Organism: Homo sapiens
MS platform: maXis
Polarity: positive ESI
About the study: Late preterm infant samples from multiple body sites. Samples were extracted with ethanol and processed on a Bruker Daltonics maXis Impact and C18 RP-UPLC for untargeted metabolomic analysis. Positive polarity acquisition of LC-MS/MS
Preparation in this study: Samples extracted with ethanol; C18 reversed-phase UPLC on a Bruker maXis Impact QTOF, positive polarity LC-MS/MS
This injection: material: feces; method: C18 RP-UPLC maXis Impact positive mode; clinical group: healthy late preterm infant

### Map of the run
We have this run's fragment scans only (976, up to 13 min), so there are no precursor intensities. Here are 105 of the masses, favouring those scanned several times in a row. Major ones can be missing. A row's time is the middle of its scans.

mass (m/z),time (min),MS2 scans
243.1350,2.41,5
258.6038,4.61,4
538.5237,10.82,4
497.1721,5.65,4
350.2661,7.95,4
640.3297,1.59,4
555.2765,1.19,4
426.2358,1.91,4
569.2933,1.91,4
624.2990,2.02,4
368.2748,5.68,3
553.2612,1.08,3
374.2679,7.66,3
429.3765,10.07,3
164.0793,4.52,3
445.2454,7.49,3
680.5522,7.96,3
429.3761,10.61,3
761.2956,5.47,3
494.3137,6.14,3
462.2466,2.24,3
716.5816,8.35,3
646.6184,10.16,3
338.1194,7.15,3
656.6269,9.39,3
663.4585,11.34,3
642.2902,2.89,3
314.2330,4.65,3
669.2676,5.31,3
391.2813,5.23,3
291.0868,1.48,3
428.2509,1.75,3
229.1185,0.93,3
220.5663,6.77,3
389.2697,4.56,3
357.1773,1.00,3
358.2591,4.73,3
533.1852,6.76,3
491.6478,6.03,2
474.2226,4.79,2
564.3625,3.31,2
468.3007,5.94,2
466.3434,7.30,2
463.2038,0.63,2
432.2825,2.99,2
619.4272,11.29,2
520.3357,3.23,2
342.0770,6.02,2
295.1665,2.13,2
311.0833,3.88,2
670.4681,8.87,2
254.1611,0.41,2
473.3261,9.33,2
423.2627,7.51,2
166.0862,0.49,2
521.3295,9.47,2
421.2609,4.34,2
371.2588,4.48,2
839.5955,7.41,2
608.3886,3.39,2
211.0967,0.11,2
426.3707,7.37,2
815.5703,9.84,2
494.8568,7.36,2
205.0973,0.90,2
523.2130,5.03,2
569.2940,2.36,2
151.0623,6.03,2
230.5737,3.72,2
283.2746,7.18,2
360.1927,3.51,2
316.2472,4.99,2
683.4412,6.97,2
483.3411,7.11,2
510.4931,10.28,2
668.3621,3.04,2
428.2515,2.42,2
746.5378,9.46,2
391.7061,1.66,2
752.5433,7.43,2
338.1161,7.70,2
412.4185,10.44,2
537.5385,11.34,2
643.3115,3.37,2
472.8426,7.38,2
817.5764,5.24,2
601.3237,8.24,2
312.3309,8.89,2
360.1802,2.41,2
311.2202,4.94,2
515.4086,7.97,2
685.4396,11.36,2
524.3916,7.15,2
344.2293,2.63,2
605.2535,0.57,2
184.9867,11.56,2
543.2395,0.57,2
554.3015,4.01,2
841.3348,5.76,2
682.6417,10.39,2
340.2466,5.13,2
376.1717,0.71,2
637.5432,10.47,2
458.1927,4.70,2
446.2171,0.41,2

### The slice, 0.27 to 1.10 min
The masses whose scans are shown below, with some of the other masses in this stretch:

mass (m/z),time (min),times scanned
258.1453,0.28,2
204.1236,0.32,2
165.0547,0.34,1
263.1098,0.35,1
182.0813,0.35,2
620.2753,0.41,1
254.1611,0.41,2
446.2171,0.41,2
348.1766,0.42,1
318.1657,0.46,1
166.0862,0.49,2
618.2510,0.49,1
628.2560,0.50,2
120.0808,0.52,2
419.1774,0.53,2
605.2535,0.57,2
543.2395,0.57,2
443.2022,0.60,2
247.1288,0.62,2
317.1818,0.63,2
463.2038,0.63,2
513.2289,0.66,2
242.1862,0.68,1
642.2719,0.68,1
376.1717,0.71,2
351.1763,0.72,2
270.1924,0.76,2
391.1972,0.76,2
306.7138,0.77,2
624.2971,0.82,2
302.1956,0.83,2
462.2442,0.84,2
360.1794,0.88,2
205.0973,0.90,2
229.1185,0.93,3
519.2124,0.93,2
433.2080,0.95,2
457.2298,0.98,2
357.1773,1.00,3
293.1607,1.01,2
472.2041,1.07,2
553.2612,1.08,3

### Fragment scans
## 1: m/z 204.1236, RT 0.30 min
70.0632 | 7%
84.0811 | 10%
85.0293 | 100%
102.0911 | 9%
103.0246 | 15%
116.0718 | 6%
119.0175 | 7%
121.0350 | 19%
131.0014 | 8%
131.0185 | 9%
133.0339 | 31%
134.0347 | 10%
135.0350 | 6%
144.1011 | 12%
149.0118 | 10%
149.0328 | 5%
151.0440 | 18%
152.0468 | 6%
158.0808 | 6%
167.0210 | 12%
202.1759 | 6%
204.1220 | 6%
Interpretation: The ion is C9H18NO4+.
Fragment ions:
204.1220 precursor
158.0808 C7H12NO3+ loss of C2H6O
144.1011 C7H14NO2+ loss of C2H4O2
116.0718 C5H10NO2+ loss of C4H8O2
102.0911 C5H12NO+ loss of C4H6O3
85.0293 C4H5O2+ loss of C5H13NO2
84.0811 C5H10N+ loss of C4H8O4

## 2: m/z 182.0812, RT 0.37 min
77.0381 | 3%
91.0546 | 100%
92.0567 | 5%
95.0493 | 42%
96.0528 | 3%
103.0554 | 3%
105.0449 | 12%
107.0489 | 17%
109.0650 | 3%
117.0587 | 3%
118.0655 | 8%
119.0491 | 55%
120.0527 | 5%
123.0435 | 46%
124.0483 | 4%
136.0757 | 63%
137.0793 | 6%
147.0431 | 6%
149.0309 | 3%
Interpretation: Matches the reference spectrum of Tyrosine. Formula C9H11NO3, ion [M+H]+, structure NC(Cc1ccc(O)cc1)C(=O)O.
Fragment ions:
147.0431 C9H7O2+ loss of H2O + NH3
136.0757 C8H10NO+ tyrosine immonium
123.0435 C7H7O2+ loss of C2H5NO
119.0491 C8H7O+ loss of CH5NO2
118.0655 C8H8N+ loss of CH2O2 + H2O
109.0650 C7H9O+ (*Cc1ccc(O)cc1)
107.0489 C7H7O+ hydroxybenzyl
103.0554 C8H7+ loss of CH5NO3
95.0493 C6H7O+ (*c1ccc(O)cc1)
91.0546 C7H7+ benzyl/tropylium
77.0381 C6H5+ phenyl

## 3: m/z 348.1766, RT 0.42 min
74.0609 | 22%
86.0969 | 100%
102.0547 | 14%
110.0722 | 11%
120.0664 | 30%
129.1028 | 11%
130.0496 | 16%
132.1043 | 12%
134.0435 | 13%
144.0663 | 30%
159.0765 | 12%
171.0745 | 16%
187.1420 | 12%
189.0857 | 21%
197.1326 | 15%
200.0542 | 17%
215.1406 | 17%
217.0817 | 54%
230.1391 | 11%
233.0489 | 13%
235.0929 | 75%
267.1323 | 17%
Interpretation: C14H26N3O7+; most likely C14H25N3O7 as [M+H]+. No structure assigned.
Fragment ions:
235.0929 C8H15N2O6+ loss of C6H11NO
230.1391 C11H20NO4+ loss of C3H6N2O3
217.0817 C8H13N2O5+ loss of C6H13NO2
215.1406 C10H19N2O3+ loss of C4H7NO4
189.0857 C7H13N2O4+ loss of C7H13NO3
159.0765 C6H11N2O3+ loss of C8H15NO4
144.0663 C6H10NO3+
134.0435 C4H8NO4+
132.1043 C6H14NO2+
130.0496 C5H8NO3+
129.1028 C6H13N2O+
120.0664 C4H10NO3+
110.0722 C5H8N3+
102.0547 C4H8NO2+
86.0969 C5H12N+
74.0609 C3H8NO+
Candidates for C14H25N3O7 [M+H]+, with the chance of each:
Ile-Thr-Asp, CCC(C)C(N)C(=O)NC(C(=O)NC(CC(=O)O)C(=O)O)C(C)O, p=0.07
Leu-Thr-Asp, CC(C)CC(N)C(=O)NC(C(=O)NC(CC(=O)O)C(=O)O)C(C)O, p=0.05
Ile-Asp-Thr, CCC(C)C(N)C(=O)NC(CC(=O)O)C(=O)NC(C(=O)O)C(C)O, p=0.03
none of these, p=0.85

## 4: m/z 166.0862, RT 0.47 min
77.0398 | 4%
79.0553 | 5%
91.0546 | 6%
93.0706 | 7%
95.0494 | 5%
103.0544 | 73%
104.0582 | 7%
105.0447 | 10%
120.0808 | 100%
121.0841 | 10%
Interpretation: [M+H]+ of Phenylalanine (C9H11NO2); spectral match. NC(Cc1ccccc1)C(=O)O.
Fragment ions:
120.0808 C8H10N+ phenylalanine immonium
103.0544 C8H7+ loss of CH5NO2
95.0494 C6H7O+ loss of C3H5NO
93.0706 C7H9+ (*Cc1ccccc1)
91.0546 C7H7+ benzyl/tropylium
79.0553 C6H7+ (*c1ccccc1)

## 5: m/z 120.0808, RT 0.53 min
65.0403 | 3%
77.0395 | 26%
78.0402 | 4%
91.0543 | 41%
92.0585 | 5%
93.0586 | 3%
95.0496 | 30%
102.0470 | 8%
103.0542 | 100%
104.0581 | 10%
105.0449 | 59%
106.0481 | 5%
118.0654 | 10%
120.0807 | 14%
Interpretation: The ion is C8H10N+. Possibly formed in the source.
Fragment ions:
120.0807 precursor
103.0542 C8H7+ loss of NH3
91.0543 C7H7+ loss of CH3N
77.0395 C6H5+ loss of C2H5N

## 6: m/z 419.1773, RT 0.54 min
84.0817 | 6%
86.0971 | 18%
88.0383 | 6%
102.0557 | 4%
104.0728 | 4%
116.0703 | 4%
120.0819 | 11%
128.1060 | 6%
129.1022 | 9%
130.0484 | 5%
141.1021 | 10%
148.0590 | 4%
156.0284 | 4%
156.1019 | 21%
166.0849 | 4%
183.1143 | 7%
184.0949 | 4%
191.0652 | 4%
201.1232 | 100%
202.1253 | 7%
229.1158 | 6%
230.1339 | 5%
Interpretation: C16H27N4O9+; most likely C16H26N4O9 as [M+H]+. No structure assigned.
Fragment ions:
229.1158 C5H17N4O6+ loss of C11H10O3
201.1232 C9H17N2O3+
191.0652 C6H11N2O5+
184.0949 C4H14N3O5+
183.1143 C9H15N2O2+
156.1019 C8H14NO2+
141.1021 C7H13N2O+
129.1022 C6H13N2O+
120.0819 C8H10N+
86.0971 C5H12N+
84.0817 C5H10N+
Candidates for C16H26N4O9 [M+H]+, with the chance of each:
CC(C)CC(NC(=O)C(N)CC(=O)O)C(=O)NCC(=O)NC(CC(=O)O)C(=O)O (in silico), p=0.10
none of these, p=0.90

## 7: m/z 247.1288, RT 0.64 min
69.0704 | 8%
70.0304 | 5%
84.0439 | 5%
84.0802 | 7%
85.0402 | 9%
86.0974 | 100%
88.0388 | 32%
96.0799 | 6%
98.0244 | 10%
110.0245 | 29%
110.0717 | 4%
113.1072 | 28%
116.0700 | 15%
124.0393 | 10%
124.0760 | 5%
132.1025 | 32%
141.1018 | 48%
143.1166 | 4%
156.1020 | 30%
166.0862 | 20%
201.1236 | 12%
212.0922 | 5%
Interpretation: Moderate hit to aspartylleucine, CC(C)CC(NC(=O)C(N)CC(=O)O)C(=O)O; C10H18N2O5 as [M+H]+. The formula is firmer than the structure.
Fragment ions:
212.0922 C10H14NO4+ loss of H2O + NH3
201.1236 C9H17N2O3+ loss of CH2O2
166.0862 C9H12NO2+
156.1020 C8H14NO2+ loss of C2H5NO3
143.1166 C7H15N2O+ loss of C3H4O4
141.1018 C7H13N2O+ loss of C3H6O4
132.1025 C6H14NO2+ loss of C4H5NO3
124.0393 C6H6NO2+
116.0700 C5H10NO2+ loss of C5H9NO3
113.1072 C6H13N2+ loss of C4H6O5
110.0245 C5H4NO2+
98.0244 C4H4NO2+ loss of C6H15NO3
88.0388 C3H6NO2+ loss of C7H13NO3
86.0974 C5H12N+ loss of C5H7NO5
85.0402 C3H5N2O+ loss of C7H14O4
84.0802 C5H10N+ loss of C5H9NO5
84.0439 C4H6NO+ loss of C6H13NO4
70.0304 C3H4NO+ loss of C7H15NO4
69.0704 C5H9+ loss of C5H10N2O5

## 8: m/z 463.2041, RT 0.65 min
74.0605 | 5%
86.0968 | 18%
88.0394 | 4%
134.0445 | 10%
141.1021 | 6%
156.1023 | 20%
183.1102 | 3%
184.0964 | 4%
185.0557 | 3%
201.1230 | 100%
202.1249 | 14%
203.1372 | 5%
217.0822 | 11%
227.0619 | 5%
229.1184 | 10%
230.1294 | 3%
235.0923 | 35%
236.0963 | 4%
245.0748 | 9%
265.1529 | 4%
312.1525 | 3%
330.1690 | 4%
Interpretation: C18H31N4O10+; most likely C18H30N4O10 as [M+H]+. No structure assigned.
Fragment ions:
330.1690 C14H24N3O6+ loss of C4H7NO4
235.0923 C8H15N2O6+
229.1184 C10H17N2O4+
217.0822 C8H13N2O5+
201.1230 C9H17N2O3+
156.1023 C8H14NO2+
141.1021 C7H13N2O+
134.0445 C4H8NO4+
86.0968 C5H12N+
74.0605 C3H8NO+
Candidates for C18H30N4O10 [M+H]+, with the chance of each:
Asp-Leu-Thr-Asp, CC(C)CC(NC(=O)C(N)CC(=O)O)C(=O)NC(C(=O)NC(CC(=O)O)C(=O)O)C(C)O, p=0.07
CC(C)CC(NC(=O)C(N)CC(=O)O)C(=O)NC(CC(=O)O)C(=O)NC(C(=O)O)C(C)O (in silico), p=0.03
CCC(C)C(NC(=O)C(N)CC(=O)O)C(=O)NC(CC(=O)O)C(=O)NC(C(=O)O)C(C)O (in silico), p=0.03
none of these, p=0.87

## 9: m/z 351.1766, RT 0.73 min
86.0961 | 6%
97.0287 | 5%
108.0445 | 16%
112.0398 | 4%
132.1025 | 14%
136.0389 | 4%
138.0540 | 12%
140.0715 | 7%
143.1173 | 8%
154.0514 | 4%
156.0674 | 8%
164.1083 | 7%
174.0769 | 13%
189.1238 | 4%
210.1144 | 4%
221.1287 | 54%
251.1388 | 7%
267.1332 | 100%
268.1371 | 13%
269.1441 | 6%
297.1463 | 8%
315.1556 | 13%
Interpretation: C14H27N2O8+; most likely C14H26N2O8 as [M+H]+. No structure assigned.
Fragment ions:
315.1556 C14H23N2O6+ loss of 2 H2O
297.1463 C14H21N2O5+ loss of 3 H2O
267.1332 C13H19N2O4+
251.1388 C13H19N2O3+
221.1287 C12H17N2O2+
210.1144 C11H16NO3+
174.0769 C7H12NO4+ loss of C7H15NO4
164.1083 C10H14NO+
156.0674 C7H10NO3+ loss of C7H17NO5
154.0514 C7H8NO3+
143.1173 C7H15N2O+
140.0715 C7H10NO2+
138.0540 C7H8NO2+
136.0389 C7H6NO2+
132.1025 C6H14NO2+
112.0398 C5H6NO2+
108.0445 C6H6NO+
97.0287 C5H5O2+
86.0961 C5H12N+

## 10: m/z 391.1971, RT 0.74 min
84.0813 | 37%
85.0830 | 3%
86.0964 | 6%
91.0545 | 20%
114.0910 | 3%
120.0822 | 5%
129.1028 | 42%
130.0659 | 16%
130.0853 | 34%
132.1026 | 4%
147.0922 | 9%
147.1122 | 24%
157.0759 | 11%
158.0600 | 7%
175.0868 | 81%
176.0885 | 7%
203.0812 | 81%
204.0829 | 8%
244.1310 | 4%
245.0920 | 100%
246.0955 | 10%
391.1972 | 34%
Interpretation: C19H27N4O5+; most likely C19H26N4O5 as [M+H]+. No structure assigned. Likely class: Carboxylic acids and derivatives.
Fragment ions:
391.1972 precursor
245.0920 C13H13N2O3+ loss of C6H14N2O2
244.1310 C10H18N3O4+ loss of C9H9NO
203.0812 C11H11N2O2+ loss of C8H16N2O3
175.0868 C10H11N2O+
158.0600 C10H8NO+
157.0759 C10H9N2+
147.1122 C6H15N2O2+
147.0922 C9H11N2+
130.0659 C9H8N+
129.1028 C6H13N2O+
120.0822 C8H10N+
91.0545 C7H7+
86.0964 C5H12N+
84.0813 C5H10N+
Candidates for C19H26N4O5 [M+H]+, with the chance of each:
NCCCCC(NC(=O)CC1NC(=O)C(Cc2ccccc2)NC1=O)C(=O)O (in silico), p=0.19
none of these, p=0.81

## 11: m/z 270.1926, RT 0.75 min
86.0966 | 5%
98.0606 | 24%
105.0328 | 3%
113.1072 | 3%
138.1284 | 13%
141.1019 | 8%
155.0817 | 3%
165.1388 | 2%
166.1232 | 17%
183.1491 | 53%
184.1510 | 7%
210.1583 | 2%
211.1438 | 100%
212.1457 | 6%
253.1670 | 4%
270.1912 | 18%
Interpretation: C12H24N5O2+; most likely C12H23N5O2 as [M+H]+. No structure assigned.
Fragment ions:
270.1912 precursor
253.1670 C12H21N4O2+ loss of NH3
211.1438 C11H19N2O2+ loss of CH5N3
183.1491 C10H19N2O+ loss of C2H5N3O
166.1232 C10H16NO+ loss of C2H8N4O
141.1019 C7H13N2O+ loss of C5H11N3O
138.1284 C9H16N+ loss of C3H8N4O2
98.0606 C5H8NO+ loss of C7H16N4O
86.0966 C5H12N+ loss of C7H12N4O2
Candidates for C12H23N5O2 [M+H]+, with the chance of each:
cyclo(L-Leu-Arg), CC(C)CC1NC(=O)C(CCCNC(=N)N)NC1=O, p=0.44
CCC(C)C1NC(=O)C(CCCNC(=N)N)NC1=O (in silico), p=0.07
none of these, p=0.49

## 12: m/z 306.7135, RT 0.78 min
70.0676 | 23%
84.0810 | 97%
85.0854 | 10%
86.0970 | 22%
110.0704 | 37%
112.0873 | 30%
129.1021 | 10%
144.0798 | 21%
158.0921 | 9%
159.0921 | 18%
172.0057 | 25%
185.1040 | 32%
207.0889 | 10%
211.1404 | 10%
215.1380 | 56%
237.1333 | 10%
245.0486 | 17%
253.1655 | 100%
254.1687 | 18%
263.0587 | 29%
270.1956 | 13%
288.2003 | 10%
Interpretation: By mass alone: 86.0970 C5H12N+, 84.0810 C5H10N+. Commonly read as 86.0970 (leucine or isoleucine immonium), 84.0810 (lysine or pipecolate immonium), though other structures fit.

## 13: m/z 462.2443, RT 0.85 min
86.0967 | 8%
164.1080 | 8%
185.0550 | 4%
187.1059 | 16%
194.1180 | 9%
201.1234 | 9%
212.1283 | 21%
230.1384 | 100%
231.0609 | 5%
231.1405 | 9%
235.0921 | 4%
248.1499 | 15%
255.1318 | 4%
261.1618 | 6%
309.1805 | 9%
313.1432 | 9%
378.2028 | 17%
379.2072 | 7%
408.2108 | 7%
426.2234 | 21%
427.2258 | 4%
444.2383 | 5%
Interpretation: C20H36N3O9+; most likely C20H35N3O9 as [M+H]+. No structure assigned. Likely class: Carboxylic acids and derivatives.
Fragment ions:
444.2383 C20H34N3O8+ loss of H2O
426.2234 C20H32N3O7+ loss of 2 H2O
378.2028 C19H28N3O5+
309.1805 C16H25N2O4+ loss of C4H11NO5
248.1499 C11H22NO5+
231.0609 C8H11N2O6+
230.1384 C11H20NO4+
212.1283 C11H18NO3+
201.1234 C9H17N2O3+
194.1180 C11H16NO2+
185.0550 C7H9N2O4+
164.1080 C10H14NO+
86.0967 C5H12N+
Candidates for C20H35N3O9 [M+H]+, with the chance of each:
CCC(C)C(NCC(=O)C(O)C(O)C(O)CO)C(=O)N1CCCC1C(=O)NC(C)C(=O)O (in silico), p=0.09
CC(C)CC(NCC(=O)C(O)C(O)C(O)CO)C(=O)N1CCCC1C(=O)NC(C)C(=O)O (in silico), p=0.09
none of these, p=0.82

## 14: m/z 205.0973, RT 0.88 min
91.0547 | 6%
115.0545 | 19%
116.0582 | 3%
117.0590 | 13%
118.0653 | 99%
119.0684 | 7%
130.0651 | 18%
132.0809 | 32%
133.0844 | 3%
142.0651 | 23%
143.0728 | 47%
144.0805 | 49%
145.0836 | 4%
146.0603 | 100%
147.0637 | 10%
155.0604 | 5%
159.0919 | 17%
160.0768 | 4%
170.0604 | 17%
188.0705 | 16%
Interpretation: Neutral formula C11H12N2O2 ([M+H]+); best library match Tryptophan, SMILES NC(Cc1c[nH]c2ccccc12)C(=O)O.
Fragment ions:
188.0705 C11H10NO2+ loss of NH3
170.0604 C11H8NO+ loss of H2O + NH3
159.0919 C10H11N2+ tryptophan immonium
146.0603 C9H8NO+ loss of C2H5NO
144.0805 C10H10N+ loss of CH3NO2
142.0651 C10H8N+ loss of CH5NO2
132.0809 C9H10N+ (*Cc1c[nH]c2ccccc12)
130.0651 C9H8N+ indolylmethyl (quinolinium)
118.0653 C8H8N+ (*c1c[nH]c2ccccc12)
115.0545 C9H7+ loss of C2H6N2O2
91.0547 C7H7+ loss of C4H6N2O2

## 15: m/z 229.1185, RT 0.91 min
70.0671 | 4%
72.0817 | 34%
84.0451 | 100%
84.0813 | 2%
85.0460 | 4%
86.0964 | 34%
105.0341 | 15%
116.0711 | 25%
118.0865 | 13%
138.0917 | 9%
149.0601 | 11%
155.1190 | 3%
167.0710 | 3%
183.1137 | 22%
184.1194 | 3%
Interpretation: The ion is C10H17N2O4+. Likely class: Carboxylic acids and derivatives.
Fragment ions:
183.1137 C9H15N2O2+ loss of CH2O2
149.0601 C9H9O2+
138.0917 C8H12NO+ loss of C2H5NO3
118.0865 C5H12NO2+ loss of C5H5NO2
116.0711 C5H10NO2+ loss of C5H7NO2
105.0341 C7H5O+
86.0964 C5H12N+ loss of C5H5NO4
84.0451 C4H6NO+ loss of C6H11NO3
72.0817 C4H10N+ loss of C6H7NO4
70.0671 C4H8N+ loss of C6H9NO4

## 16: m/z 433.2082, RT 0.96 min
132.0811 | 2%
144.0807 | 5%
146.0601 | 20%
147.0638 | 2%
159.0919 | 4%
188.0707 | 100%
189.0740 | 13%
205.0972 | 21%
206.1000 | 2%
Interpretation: C21H29N4O6+; most likely C21H28N4O6 as [M+H]+. No structure assigned.
Fragment ions:
205.0972 C11H13N2O2+
188.0707 C11H10NO2+
159.0919 C10H11N2+
146.0601 C9H8NO+
144.0807 C10H10N+

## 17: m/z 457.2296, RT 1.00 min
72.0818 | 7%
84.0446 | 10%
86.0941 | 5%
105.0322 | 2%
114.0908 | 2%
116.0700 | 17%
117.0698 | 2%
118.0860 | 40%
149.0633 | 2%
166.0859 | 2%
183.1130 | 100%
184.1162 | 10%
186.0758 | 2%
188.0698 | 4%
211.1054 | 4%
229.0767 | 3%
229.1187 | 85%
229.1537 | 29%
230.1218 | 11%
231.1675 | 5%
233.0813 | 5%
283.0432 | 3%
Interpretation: The ion is C20H33N4O8+. Another ion of the same compound would help confirm this.
Fragment ions:
229.1537 C11H21N2O3+
229.1187 C10H17N2O4+
211.1054 C5H15N4O5+
183.1130 C9H15N2O2+
118.0860 C5H12NO2+
116.0700 C5H10NO2+
84.0446 C4H6NO+
72.0818 C4H10N+

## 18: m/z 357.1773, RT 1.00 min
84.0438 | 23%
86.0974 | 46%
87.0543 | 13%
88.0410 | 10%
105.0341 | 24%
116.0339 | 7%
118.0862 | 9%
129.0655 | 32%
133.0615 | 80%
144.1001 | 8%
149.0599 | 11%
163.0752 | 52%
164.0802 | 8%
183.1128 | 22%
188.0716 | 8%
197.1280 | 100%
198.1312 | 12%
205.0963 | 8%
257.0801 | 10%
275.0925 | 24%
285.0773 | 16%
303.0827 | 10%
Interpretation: C15H25N4O6+; most likely C15H24N4O6 as [M+H]+. No structure assigned.
Fragment ions:
197.1280 C10H17N2O2+ loss of C5H8N2O4
188.0716 C11H10NO2+
183.1128 C9H15N2O2+ loss of C6H10N2O4
163.0752 C10H11O2+ loss of C5H14N4O4
149.0599 C9H9O2+
133.0615 C4H9N2O3+
129.0655 C5H9N2O2+
118.0862 C5H12NO2+
116.0339 C4H6NO3+
105.0341 C7H5O+
88.0410 C3H6NO2+
87.0543 C3H7N2O+
86.0974 C5H12N+
84.0438 C4H6NO+
Candidates for C15H24N4O6 [M+H]+, with the chance of each:
CCC(C)C(NC(=O)C1CCC(=O)N1)C(=O)NC(CC(N)=O)C(=O)O (in silico), p=0.16
CC(C)CC(NC(=O)C1CCC(=O)N1)C(=O)NC(CC(N)=O)C(=O)O (in silico), p=0.04
none of these, p=0.80

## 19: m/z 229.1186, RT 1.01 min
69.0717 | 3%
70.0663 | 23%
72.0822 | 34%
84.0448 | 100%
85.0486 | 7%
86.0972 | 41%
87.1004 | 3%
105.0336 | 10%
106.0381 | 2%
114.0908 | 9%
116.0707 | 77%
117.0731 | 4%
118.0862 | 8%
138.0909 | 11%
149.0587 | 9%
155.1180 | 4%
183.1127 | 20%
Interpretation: The ion is C10H17N2O4+. Likely class: Carboxylic acids and derivatives.
Fragment ions:
183.1127 C9H15N2O2+ loss of CH2O2
149.0587 C9H9O2+
138.0909 C8H12NO+ loss of C2H5NO3
118.0862 C5H12NO2+ loss of C5H5NO2
116.0707 C5H10NO2+ loss of C5H7NO2
114.0908 C6H12NO+ loss of C4H5NO3
105.0336 C7H5O+
86.0972 C5H12N+ loss of C5H5NO4
84.0448 C4H6NO+ loss of C6H11NO3
72.0822 C4H10N+ loss of C6H7NO4
70.0663 C4H8N+ loss of C6H9NO4

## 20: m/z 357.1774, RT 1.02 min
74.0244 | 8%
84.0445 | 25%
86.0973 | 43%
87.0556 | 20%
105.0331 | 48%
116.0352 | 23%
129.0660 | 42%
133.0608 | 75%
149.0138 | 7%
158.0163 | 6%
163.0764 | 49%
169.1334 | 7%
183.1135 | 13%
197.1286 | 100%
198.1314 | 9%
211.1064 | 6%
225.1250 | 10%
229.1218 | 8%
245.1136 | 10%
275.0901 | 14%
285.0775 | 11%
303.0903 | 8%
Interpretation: C15H25N4O6+; most likely C15H24N4O6 as [M+H]+. No structure assigned.
Fragment ions:
245.1136 C10H17N2O5+ loss of C5H8N2O
225.1250 C11H17N2O3+ loss of C4H8N2O3
197.1286 C10H17N2O2+ loss of C5H8N2O4
183.1135 C9H15N2O2+ loss of C6H10N2O4
169.1334 C9H17N2O+ loss of C6H8N2O5
163.0764 C10H11O2+ loss of C5H14N4O4
133.0608 C4H9N2O3+
129.0660 C5H9N2O2+
116.0352 C4H6NO3+
105.0331 C7H5O+
87.0556 C3H7N2O+
86.0973 C5H12N+
84.0445 C4H6NO+
74.0244 C2H4NO2+
Candidates for C15H24N4O6 [M+H]+, with the chance of each:
CCC(C)C(NC(=O)C1CCC(=O)N1)C(=O)NC(CC(N)=O)C(=O)O (in silico), p=0.16
CC(C)CC(NC(=O)C1CCC(=O)N1)C(=O)NC(CC(N)=O)C(=O)O (in silico), p=0.04
none of these, p=0.80

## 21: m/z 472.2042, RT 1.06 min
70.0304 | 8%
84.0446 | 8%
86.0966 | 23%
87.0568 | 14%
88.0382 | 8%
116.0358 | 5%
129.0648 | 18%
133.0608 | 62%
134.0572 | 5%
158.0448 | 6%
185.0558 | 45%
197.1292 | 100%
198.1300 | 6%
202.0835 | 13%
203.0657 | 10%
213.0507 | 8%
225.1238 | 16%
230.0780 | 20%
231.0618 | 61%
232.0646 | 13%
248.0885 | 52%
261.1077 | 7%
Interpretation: C19H30N5O9+; most likely C19H29N5O9 as [M+H]+. No structure assigned.
Fragment ions:
248.0885 C8H14N3O6+
231.0618 C8H11N2O6+
230.0780 C8H12N3O5+
225.1238 C11H17N2O3+
213.0507 C8H9N2O5+
202.0835 C7H12N3O4+
197.1292 C10H17N2O2+
185.0558 C7H9N2O4+
134.0572 C3H8N3O3+
133.0608 C4H9N2O3+
116.0358 C4H6NO3+
87.0568 C3H7N2O+
86.0966 C5H12N+
84.0446 C4H6NO+
70.0304 C3H4NO+

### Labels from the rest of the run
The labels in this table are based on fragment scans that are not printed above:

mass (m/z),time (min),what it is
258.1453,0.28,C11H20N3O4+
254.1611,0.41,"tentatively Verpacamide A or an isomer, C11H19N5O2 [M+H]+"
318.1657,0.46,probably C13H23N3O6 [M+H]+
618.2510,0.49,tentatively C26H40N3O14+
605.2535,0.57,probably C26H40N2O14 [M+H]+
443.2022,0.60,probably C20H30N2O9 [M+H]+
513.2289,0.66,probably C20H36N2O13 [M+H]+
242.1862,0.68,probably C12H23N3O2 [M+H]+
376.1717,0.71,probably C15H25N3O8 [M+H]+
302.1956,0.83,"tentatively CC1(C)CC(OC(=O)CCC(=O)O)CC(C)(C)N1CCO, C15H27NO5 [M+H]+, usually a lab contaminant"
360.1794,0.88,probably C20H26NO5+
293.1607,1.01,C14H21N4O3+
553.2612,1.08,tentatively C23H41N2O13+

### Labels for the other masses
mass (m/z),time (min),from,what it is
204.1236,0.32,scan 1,C9H18NO4+
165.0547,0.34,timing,probably [M+H-NH3]+ of the molecule that gives 182.0813 (putatively Tyrosine)
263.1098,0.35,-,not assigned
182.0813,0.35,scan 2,"putatively Tyrosine, C9H11NO3 [M+H]+"
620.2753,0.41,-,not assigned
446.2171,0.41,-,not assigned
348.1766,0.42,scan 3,probably C14H25N3O7 [M+H]+
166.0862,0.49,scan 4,"putatively Phenylalanine, C9H11NO2 [M+H]+"
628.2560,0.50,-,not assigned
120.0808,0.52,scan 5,C8H10N+
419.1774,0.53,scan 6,probably C16H26N4O9 [M+H]+
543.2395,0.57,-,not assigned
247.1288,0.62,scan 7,"tentatively aspartylleucine or an isomer, C10H18N2O5 [M+H]+"
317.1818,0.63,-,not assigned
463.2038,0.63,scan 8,probably C18H30N4O10 [M+H]+
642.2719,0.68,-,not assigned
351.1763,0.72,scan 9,probably C14H26N2O8 [M+H]+
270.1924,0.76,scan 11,probably C12H23N5O2 [M+H]+
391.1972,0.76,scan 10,probably C19H26N4O5 [M+H]+
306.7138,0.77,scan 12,not assigned
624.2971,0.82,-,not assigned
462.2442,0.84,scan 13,probably C20H35N3O9 [M+H]+
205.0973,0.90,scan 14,"putatively Tryptophan, C11H12N2O2 [M+H]+"
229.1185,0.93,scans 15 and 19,C10H17N2O4+
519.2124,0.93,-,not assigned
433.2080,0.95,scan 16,probably C21H28N4O6 [M+H]+
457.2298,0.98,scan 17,probably C20H33N4O8+
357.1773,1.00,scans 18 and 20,probably C15H24N4O6 [M+H]+
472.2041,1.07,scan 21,probably C19H29N5O9 [M+H]+

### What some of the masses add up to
- At 0.35 min, 2 masses probably come from one molecule, putatively Tyrosine (C9H11NO3): 182.0813 [M+H]+ and 165.0547 [M+H-NH3]+.